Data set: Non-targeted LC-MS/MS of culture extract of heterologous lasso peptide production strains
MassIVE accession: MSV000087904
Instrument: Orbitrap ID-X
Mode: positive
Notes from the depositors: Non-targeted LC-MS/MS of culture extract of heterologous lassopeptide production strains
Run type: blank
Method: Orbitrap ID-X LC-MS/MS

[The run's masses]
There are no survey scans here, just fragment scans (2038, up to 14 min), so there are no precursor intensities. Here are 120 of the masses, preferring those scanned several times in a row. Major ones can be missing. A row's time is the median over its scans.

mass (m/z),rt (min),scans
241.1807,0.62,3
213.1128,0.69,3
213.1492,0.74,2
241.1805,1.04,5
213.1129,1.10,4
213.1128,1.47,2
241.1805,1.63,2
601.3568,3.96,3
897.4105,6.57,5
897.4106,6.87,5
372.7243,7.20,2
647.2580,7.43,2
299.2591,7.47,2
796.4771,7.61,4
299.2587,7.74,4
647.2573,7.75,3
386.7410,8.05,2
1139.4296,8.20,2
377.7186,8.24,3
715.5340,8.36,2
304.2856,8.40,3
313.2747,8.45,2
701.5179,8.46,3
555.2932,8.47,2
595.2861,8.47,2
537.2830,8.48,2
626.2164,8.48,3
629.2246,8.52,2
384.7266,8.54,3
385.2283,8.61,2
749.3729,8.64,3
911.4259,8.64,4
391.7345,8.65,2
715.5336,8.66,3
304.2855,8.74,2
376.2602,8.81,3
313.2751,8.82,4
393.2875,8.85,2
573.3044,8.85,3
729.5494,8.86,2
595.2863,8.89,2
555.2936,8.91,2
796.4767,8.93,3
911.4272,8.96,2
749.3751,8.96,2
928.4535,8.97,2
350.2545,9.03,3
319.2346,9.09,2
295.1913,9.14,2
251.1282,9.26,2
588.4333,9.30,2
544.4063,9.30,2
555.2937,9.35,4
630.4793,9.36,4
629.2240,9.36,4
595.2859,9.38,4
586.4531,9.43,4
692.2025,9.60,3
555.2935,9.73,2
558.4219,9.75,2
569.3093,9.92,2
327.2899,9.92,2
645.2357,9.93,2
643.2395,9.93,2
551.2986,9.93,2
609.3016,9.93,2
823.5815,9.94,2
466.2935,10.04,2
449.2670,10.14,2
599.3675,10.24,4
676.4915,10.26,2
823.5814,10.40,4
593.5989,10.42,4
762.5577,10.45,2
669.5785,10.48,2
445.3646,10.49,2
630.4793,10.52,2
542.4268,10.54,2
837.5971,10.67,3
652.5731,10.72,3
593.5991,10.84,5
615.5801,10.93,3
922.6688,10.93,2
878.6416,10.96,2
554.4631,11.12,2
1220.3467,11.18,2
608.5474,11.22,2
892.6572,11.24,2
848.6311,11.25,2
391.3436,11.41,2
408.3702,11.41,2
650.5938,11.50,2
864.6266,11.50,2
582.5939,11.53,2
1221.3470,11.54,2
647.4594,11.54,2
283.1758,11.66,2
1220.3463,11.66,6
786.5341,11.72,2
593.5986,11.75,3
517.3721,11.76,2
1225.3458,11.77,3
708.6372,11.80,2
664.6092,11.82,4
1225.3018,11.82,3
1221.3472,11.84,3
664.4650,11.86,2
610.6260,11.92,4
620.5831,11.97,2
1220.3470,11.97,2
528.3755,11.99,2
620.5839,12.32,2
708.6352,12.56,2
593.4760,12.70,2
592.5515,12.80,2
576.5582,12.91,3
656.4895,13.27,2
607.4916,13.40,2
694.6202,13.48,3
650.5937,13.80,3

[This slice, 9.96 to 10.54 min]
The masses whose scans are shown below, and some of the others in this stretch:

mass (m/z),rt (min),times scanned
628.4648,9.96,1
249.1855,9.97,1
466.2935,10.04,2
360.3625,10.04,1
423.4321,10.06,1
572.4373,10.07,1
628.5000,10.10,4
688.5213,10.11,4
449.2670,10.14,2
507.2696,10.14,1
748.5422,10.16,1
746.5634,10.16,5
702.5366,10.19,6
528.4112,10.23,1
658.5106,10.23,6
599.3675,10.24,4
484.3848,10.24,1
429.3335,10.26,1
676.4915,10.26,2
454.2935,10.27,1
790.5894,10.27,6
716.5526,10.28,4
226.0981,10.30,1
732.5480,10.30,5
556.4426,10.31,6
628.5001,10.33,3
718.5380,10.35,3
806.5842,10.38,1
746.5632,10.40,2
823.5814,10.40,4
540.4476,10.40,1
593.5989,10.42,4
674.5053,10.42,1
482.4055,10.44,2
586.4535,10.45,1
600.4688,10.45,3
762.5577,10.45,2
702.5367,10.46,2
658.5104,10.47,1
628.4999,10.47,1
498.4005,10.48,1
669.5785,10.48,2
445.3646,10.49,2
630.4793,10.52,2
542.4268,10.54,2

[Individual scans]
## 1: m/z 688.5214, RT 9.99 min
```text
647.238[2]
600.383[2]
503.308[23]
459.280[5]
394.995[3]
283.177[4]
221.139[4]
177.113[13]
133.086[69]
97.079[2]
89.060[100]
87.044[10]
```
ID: C34H74NO12+; most likely C34H70O12 as [M+NH4]+. No structure assigned. Estimated probability 0.89.
Fragment ions:
- 87.044: C4H7O2+
- 89.060: C4H9O2+
- 221.139: C10H21O5+
- 459.280: C20H43O11+
- 503.308: C22H47O12+ loss of C12H27N
Candidates for C34H70O12 [M+NH4]+, with the chance of each:
- CCCCCCCCCCCCOCCOCCOCCOCCOCCOCCOCCOCCOCCOCCOCCO, p=0.36
- CCCCCCCCCCC(C)OCCOCCOCCOCCOCCOCCOCCOCCOCCOCCOCCO (in silico), p=0.04
- other, p=0.60

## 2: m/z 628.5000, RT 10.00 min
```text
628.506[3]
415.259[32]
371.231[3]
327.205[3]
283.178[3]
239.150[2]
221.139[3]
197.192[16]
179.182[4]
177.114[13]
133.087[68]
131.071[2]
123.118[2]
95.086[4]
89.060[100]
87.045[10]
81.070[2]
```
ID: C32H70NO10+; most likely C32H66O10 as [M+NH4]+. No structure assigned. This scan alone may not settle the call. Estimated probability 0.71.
Fragment ions:
- 87.045: C4H7O2+
- 89.060: C4H9O2+
- 628.506: precursor
Candidates for C32H66O10 [M+NH4]+, with the chance of each:
- CCCCCCCCCCCCCCOCCOCCOCCOCCOCCOCCOCCOCCOCCO, p=0.18
- other, p=0.82

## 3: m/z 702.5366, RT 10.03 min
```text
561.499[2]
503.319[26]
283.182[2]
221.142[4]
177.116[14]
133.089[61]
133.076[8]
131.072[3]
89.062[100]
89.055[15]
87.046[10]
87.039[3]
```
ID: Tentative composition C35H76NO12+. Much of the strong signal is not assigned to this ion.

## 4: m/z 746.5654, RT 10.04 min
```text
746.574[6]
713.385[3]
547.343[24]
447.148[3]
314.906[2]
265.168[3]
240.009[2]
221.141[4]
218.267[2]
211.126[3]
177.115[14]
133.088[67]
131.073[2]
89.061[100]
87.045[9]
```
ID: Tentative composition C37H80NO13+. This scan alone may not settle the call.

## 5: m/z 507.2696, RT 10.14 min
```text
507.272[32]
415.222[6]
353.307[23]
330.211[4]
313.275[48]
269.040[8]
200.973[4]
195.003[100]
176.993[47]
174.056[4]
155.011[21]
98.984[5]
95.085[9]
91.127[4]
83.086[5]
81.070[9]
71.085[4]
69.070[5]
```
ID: Likely the lipid LPG 16:0 (C22H45O9P, [M+Na]+). Estimated probability 0.84.
Fragment ions:
- 69.070: C5H9+
- 71.085: C5H11+
- 81.070: C6H9+
- 83.086: C6H11+
- 95.085: C7H11+
- 176.993: C3H7NaO5P+
- 195.003: C3H9NaO6P+
- 269.040: C6H15NaO8P+
- 313.275: C19H37O3+ loss of C3H8NaO6P
- 507.272: precursor

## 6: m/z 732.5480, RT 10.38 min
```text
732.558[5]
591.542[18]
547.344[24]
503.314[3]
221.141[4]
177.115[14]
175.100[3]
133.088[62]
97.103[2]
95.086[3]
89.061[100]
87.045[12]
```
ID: Tentative composition C36H78NO13+. This scan alone may not settle the call.

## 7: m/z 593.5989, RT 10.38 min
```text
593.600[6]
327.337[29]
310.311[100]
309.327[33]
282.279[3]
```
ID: [M+H]+ of C38H76N2O2; probably CCCCCCCCCCCCCCCCCC(=O)NCCNC(=O)CCCCCCCCCCCCCCCCC or a near isomer. Estimated probability 0.75.
Fragment ions:
- 309.327: C20H41N2+
- 310.311: C20H40NO+
- 327.337: C20H43N2O+
- 593.600: precursor

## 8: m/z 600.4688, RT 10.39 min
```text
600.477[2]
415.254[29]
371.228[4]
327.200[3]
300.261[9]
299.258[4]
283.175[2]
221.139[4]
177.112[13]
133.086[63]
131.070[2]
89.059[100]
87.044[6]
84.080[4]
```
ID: [M+NH4]+ of C30H62O10; probably Polidocanol, CCCCCCCCCCCCOCCOCCOCCOCCOCCOCCOCCOCCOCCO or a near isomer. Estimated probability 0.85.
Fragment ions:
- 87.044: C4H7O2+
- 89.059: C4H9O2+
- 299.258: C18H35O3+
- 415.254: C18H39O10+ loss of C12H27N

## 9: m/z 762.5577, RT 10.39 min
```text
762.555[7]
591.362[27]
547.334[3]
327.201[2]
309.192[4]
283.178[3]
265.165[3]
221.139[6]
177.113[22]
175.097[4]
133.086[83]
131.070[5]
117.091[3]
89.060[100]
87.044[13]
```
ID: Tentative composition C37H80NO14+. Estimated probability 0.62.
Fragment ions:
- 87.044: C4H7O2+
- 89.060: C4H9O2+
- 131.070: C6H11O3+
- 221.139: C10H21O5+
- 762.555: precursor
Candidates for C37H76O14 [M+NH4]+, with the chance of each:
- CCCCCCCCCCCOCCOCCOCCOCCOCCOCCOCCOCCOCCOCCOCCOCCOCCO, p=0.49
- other, p=0.51

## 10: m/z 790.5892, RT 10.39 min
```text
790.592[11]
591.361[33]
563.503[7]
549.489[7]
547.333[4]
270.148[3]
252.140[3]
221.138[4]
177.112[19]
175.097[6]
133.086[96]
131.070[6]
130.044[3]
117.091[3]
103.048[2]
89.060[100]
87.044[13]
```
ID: C39H84NO14+; most likely C39H80O14 as [M+NH4]+. No structure assigned. Estimated probability 0.76.
Fragment ions:
- 87.044: C4H7O2+
- 89.060: C4H9O2+
- 131.070: C6H11O3+
- 175.097: C8H15O4+
- 221.138: C10H21O5+
- 547.333: C24H51O13+
- 563.503: C36H67O4+
- 591.361: C26H55O14+ loss of C13H29N
- 790.592: precursor

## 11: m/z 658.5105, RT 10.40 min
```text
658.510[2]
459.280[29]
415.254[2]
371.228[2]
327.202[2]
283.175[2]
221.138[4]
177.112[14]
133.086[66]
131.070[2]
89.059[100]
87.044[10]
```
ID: C33H72NO11+; most likely C33H68O11 as [M+NH4]+. No structure assigned. Estimated probability 0.78. Class: Organooxygen compounds.
Fragment ions:
- 87.044: C4H7O2+
- 89.059: C4H9O2+
- 459.280: C20H43O11+ loss of C13H29N
- 658.510: precursor
Candidates for C33H68O11 [M+NH4]+, with the chance of each:
- C13-Alcohol-10-ethoxylate, CCCCCCCCCCCCCOCCOCCOCCOCCOCCOCCOCCOCCOCCOCCO, p=0.23
- CCCCCCCCCCCC(C)OCCOCCOCCOCCOCCOCCOCCOCCOCCOCCO, p=0.20
- CC(C)CCCCCCCCCCOCCOCCOCCOCCOCCOCCOCCOCCOCCOCCO, p=0.05
- other, p=0.52

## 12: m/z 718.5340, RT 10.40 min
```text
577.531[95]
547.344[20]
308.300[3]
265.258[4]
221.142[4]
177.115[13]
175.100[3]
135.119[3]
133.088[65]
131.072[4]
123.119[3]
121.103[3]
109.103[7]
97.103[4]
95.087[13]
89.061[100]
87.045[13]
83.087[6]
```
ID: Tentative composition C35H76NO13+.

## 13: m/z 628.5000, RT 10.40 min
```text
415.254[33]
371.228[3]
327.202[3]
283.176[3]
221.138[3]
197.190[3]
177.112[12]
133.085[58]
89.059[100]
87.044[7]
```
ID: [M+NH4]+ of C32H66O10; a weak lead is CCCCCCCCCCCCCCOCCOCCOCCOCCOCCOCCOCCOCCOCCO or something close to it. Estimated probability 0.66. Class: Organooxygen compounds.
Fragment ions:
- 87.044: C4H7O2+
- 89.059: C4H9O2+
- 415.254: C18H39O10+

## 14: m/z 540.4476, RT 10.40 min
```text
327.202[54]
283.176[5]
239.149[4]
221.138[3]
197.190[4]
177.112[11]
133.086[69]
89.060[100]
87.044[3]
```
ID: [M+NH4]+ of C28H58O8; a weak lead is CCCCCCCCCCCCCCOCCOCCOCCOCCOCCOCCOCCO or something close to it. Estimated probability 0.61.
Fragment ions:
- 239.149: C10H23O6+
- 283.176: C12H27O7+
- 327.202: C14H31O8+

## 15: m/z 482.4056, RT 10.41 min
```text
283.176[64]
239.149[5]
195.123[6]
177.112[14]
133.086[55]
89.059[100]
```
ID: C25H56NO7+; most likely C25H52O7 as [M+NH4]+. No structure assigned. Estimated probability 0.89. Class: Organooxygen compounds.
Fragment ions:
- 195.123: C8H19O5+
- 239.149: C10H23O6+
- 283.176: C12H27O7+ loss of C13H29N
Candidates for C25H52O7 [M+NH4]+, with the chance of each:
- CCCCCCCCCCCCCOCCOCCOCCOCCOCCOCCO, p=0.27
- CCCCCCCCCCCC(C)OCCOCCOCCOCCOCCOCCO (in silico), p=0.08
- other, p=0.65

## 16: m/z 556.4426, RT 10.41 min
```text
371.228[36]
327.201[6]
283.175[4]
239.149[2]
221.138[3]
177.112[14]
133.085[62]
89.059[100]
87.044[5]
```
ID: [M+NH4]+ of C28H58O9; probably Octaethylene glycol monododecyl ether, CCCCCCCCCCCCOCCOCCOCCOCCOCCOCCOCCOCCO or a near isomer. Estimated probability 0.71.
Fragment ions:
- 87.044: C4H7O2+
- 89.059: C4H9O2+
- 327.201: C14H31O8+
- 371.228: C16H35O9+ loss of C12H27N

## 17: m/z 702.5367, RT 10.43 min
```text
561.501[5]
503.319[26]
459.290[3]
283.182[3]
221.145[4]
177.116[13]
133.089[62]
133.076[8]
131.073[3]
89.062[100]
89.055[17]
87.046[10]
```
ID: Tentative composition C35H76NO12+. Much of the strong signal is not assigned to this ion.

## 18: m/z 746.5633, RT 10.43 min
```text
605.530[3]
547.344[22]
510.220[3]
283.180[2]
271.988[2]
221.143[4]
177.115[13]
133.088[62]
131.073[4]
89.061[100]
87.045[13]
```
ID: Tentative composition C37H80NO13+.

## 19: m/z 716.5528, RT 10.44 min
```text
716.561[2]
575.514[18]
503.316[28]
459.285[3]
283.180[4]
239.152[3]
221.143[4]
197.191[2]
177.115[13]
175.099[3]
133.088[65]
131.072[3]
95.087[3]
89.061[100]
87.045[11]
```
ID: Tentative composition C36H78NO12+. This scan alone may not settle the call.

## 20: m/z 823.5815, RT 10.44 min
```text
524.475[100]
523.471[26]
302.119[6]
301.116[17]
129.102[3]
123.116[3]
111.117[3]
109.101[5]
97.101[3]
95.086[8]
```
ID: Tentative composition C42H84N2O11P+. This scan alone may not settle the call.

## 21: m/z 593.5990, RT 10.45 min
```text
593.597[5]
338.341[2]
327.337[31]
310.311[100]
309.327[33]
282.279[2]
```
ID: [M+H]+ of C38H76N2O2; probably CCCCCCCCCCCCCCCCCC(=O)NCCNC(=O)CCCCCCCCCCCCCCCCC or a near isomer. Estimated probability 0.75.
Fragment ions:
- 309.327: C20H41N2+
- 310.311: C20H40NO+
- 327.337: C20H43N2O+
- 593.597: precursor

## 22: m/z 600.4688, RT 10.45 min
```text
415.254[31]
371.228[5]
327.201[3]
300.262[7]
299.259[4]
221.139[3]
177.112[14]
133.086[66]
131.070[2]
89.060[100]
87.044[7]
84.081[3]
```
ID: [M+NH4]+ of C30H62O10; probably Polidocanol, CCCCCCCCCCCCOCCOCCOCCOCCOCCOCCOCCOCCOCCO or a near isomer. Estimated probability 0.86.
Fragment ions:
- 87.044: C4H7O2+
- 89.060: C4H9O2+
- 299.259: C18H35O3+
- 371.228: C16H35O9+
- 415.254: C18H39O10+ loss of C12H27N

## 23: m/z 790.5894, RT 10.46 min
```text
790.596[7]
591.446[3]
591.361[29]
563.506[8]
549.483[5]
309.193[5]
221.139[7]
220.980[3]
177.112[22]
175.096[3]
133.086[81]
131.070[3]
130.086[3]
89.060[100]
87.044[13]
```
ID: C39H84NO14+; most likely C39H80O14 as [M+NH4]+. No structure assigned. Estimated probability 0.76. Class: Organooxygen compounds.
Fragment ions:
- 87.044: C4H7O2+
- 89.060: C4H9O2+
- 221.139: C10H21O5+
- 563.506: C36H67O4+
- 591.361: C26H55O14+ loss of C13H29N
- 790.596: precursor

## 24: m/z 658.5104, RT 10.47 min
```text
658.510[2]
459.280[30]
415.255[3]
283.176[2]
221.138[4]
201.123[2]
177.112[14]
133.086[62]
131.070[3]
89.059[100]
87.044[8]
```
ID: C33H72NO11+; most likely C33H68O11 as [M+NH4]+. No structure assigned. Estimated probability 0.78.
Fragment ions:
- 87.044: C4H7O2+
- 89.059: C4H9O2+
- 221.138: C10H21O5+
- 459.280: C20H43O11+ loss of C13H29N
- 658.510: precursor
Candidates for C33H68O11 [M+NH4]+, with the chance of each:
- C13-Alcohol-10-ethoxylate, CCCCCCCCCCCCCOCCOCCOCCOCCOCCOCCOCCOCCOCCOCCO, p=0.23
- CCCCCCCCCCCC(C)OCCOCCOCCOCCOCCOCCOCCOCCOCCOCCO, p=0.20
- CC(C)CCCCCCCCCCOCCOCCOCCOCCOCCOCCOCCOCCOCCOCCO, p=0.05
- other, p=0.52

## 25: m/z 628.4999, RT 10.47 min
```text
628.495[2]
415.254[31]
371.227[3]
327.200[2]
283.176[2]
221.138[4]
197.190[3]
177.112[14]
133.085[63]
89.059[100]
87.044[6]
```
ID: [M+NH4]+ of C32H66O10; a weak lead is CCCCCCCCCCCCCCOCCOCCOCCOCCOCCOCCOCCOCCOCCO or something close to it. Estimated probability 0.66. Class: Organooxygen compounds.
Fragment ions:
- 87.044: C4H7O2+
- 89.059: C4H9O2+
- 415.254: C18H39O10+
- 628.495: precursor

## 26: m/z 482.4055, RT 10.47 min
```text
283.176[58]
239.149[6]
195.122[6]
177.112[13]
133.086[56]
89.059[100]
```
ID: C25H56NO7+; most likely C25H52O7 as [M+NH4]+. No structure assigned. Estimated probability 0.89.
Fragment ions:
- 195.122: C8H19O5+
- 239.149: C10H23O6+
- 283.176: C12H27O7+ loss of C13H29N
Candidates for C25H52O7 [M+NH4]+, with the chance of each:
- CCCCCCCCCCCCCOCCOCCOCCOCCOCCOCCO, p=0.27
- CCCCCCCCCCCC(C)OCCOCCOCCOCCOCCOCCO (in silico), p=0.08
- other, p=0.65

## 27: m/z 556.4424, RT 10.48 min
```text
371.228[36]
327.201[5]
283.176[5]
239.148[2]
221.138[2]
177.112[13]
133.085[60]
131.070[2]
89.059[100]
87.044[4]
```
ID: [M+NH4]+ of C28H58O9; probably Octaethylene glycol monododecyl ether, CCCCCCCCCCCCOCCOCCOCCOCCOCCOCCOCCOCCO or a near isomer. Estimated probability 0.74.
Fragment ions:
- 87.044: C4H7O2+
- 89.059: C4H9O2+
- 283.176: C12H27O7+
- 327.201: C14H31O8+
- 371.228: C16H35O9+ loss of C12H27N

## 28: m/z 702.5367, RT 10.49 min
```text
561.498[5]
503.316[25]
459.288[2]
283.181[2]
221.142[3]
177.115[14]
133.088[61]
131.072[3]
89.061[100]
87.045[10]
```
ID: Tentative composition C35H76NO12+.

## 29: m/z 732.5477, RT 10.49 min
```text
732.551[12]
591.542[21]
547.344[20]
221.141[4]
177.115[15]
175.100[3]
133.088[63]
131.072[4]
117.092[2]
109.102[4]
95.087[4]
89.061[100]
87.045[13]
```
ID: Tentative composition C36H78NO13+. This scan alone may not settle the call.

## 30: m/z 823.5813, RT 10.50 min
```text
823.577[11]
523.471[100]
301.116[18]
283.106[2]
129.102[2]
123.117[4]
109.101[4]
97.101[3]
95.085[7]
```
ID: [M+H]+ of C42H83N2O11P; a weak lead is CCCCCCCCCCCCCCC(=O)OCC(COP(=O)(O)OCC(O)COC(=O)C(N)CCCCN)OC(=O)CCCCCCCCCCCCCC or something close to it. Estimated probability 0.52.
Fragment ions:
- 95.085: C7H11+
- 109.101: C8H13+
- 301.116: C9H22N2O7P+
- 523.471: C33H63O4+
- 823.577: precursor
Candidates for C42H83N2O11P [M+H]+, with the chance of each:
- CCCCCCCCCCCCCCC(=O)OCC(COP(=O)(O)OCC(O)COC(=O)C(N)CCCCN)OC(=O)CCCCCCCCCCCCCC, p=0.32
- CC(C)CCCCCCCCCCCC(=O)OCC(COP(=O)(O)OCC(O)COC(=O)C(N)CCCCN)OC(=O)CCCCCCCCCCCC(C)C (in silico), p=0.06
- other, p=0.62

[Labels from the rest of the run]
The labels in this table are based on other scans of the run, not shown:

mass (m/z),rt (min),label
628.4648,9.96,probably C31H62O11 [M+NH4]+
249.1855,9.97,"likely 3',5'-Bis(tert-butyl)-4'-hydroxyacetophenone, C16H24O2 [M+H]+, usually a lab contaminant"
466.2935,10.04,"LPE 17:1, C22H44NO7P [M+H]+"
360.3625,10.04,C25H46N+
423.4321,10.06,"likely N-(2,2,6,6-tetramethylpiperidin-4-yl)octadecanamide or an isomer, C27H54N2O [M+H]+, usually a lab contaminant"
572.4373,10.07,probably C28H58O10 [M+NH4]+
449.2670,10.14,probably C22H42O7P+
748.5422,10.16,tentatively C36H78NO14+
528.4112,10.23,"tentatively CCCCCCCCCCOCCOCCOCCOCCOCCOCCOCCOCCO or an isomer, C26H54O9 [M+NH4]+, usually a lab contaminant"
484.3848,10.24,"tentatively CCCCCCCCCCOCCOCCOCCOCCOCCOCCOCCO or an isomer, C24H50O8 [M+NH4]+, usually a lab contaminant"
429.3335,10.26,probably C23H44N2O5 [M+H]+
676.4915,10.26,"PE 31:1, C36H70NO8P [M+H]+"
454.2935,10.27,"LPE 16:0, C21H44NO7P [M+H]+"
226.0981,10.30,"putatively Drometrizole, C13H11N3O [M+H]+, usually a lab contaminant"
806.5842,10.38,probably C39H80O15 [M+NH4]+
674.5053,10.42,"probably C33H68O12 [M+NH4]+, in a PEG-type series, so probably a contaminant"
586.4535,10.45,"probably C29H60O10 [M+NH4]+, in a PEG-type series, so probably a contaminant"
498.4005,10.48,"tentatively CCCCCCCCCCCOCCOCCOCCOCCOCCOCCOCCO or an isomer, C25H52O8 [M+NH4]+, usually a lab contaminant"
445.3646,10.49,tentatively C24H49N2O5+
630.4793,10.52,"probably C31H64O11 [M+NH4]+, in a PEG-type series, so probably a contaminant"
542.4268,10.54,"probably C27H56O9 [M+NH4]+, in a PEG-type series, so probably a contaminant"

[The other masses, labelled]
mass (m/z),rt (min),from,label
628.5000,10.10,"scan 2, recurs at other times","probably C32H66O10 [M+NH4]+ (perhaps background, or a peak's tail)"
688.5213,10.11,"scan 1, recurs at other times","probably C34H70O12 [M+NH4]+ (perhaps background, or a peak's tail)"
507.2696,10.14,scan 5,"likely LPG 16:0, C22H45O9P [M+Na]+"
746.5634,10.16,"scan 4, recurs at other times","tentatively C37H80NO13+ (perhaps background, or a peak's tail)"
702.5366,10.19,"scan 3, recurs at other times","tentatively C35H76NO12+ (the spectrum may be mixed) (perhaps background, or a peak's tail)"
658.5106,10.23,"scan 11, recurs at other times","probably C33H68O11 [M+NH4]+ (perhaps background, or a peak's tail)"
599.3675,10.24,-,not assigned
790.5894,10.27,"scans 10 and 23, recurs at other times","probably C39H80O14 [M+NH4]+ (perhaps background, or a peak's tail)"
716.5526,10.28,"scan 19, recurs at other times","tentatively C36H78NO12+ (perhaps background, or a peak's tail)"
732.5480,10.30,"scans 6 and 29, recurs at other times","tentatively C36H78NO13+ (perhaps background, or a peak's tail)"
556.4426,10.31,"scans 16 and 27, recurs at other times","likely Octaethylene glycol monododecyl ether or an isomer, C28H58O9 [M+NH4]+, usually a lab contaminant (perhaps background, or a peak's tail)"
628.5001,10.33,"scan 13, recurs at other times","tentatively CCCCCCCCCCCCCCOCCOCCOCCOCCOCCOCCOCCOCCOCCO or an isomer, C32H66O10 [M+NH4]+, usually a lab contaminant (perhaps background, or a peak's tail)"
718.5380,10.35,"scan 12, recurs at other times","tentatively C35H76NO13+ (perhaps background, or a peak's tail)"
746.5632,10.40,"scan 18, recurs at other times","tentatively C37H80NO13+ (perhaps background, or a peak's tail)"
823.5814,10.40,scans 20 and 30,"tentatively CCCCCCCCCCCCCCC(=O)OCC(COP(=O)(O)OCC(O)COC(=O)C(N)CCCCN)OC(=O)CCCCCCCCCCCCCC or an isomer, C42H83N2O11P [M+H]+"
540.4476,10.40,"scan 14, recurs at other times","tentatively CCCCCCCCCCCCCCOCCOCCOCCOCCOCCOCCOCCO or an isomer, C28H58O8 [M+NH4]+, usually a lab contaminant (perhaps background, or a peak's tail)"
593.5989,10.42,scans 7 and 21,"likely CCCCCCCCCCCCCCCCCC(=O)NCCNC(=O)CCCCCCCCCCCCCCCCC or an isomer, C38H76N2O2 [M+H]+, usually a lab contaminant"
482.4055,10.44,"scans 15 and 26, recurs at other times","probably C25H52O7 [M+NH4]+ (perhaps background, or a peak's tail)"
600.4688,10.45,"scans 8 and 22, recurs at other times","likely Polidocanol or an isomer, C30H62O10 [M+NH4]+, usually a lab contaminant (perhaps background, or a peak's tail)"
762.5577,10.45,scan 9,tentatively C37H80NO14+
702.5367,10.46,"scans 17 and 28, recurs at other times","tentatively C35H76NO12+ (the spectrum may be mixed) (perhaps background, or a peak's tail)"
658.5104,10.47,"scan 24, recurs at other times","probably C33H68O11 [M+NH4]+ (perhaps background, or a peak's tail)"
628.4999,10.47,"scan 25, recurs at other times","tentatively CCCCCCCCCCCCCCOCCOCCOCCOCCOCCOCCOCCOCCOCCO or an isomer, C32H66O10 [M+NH4]+, usually a lab contaminant (perhaps background, or a peak's tail)"
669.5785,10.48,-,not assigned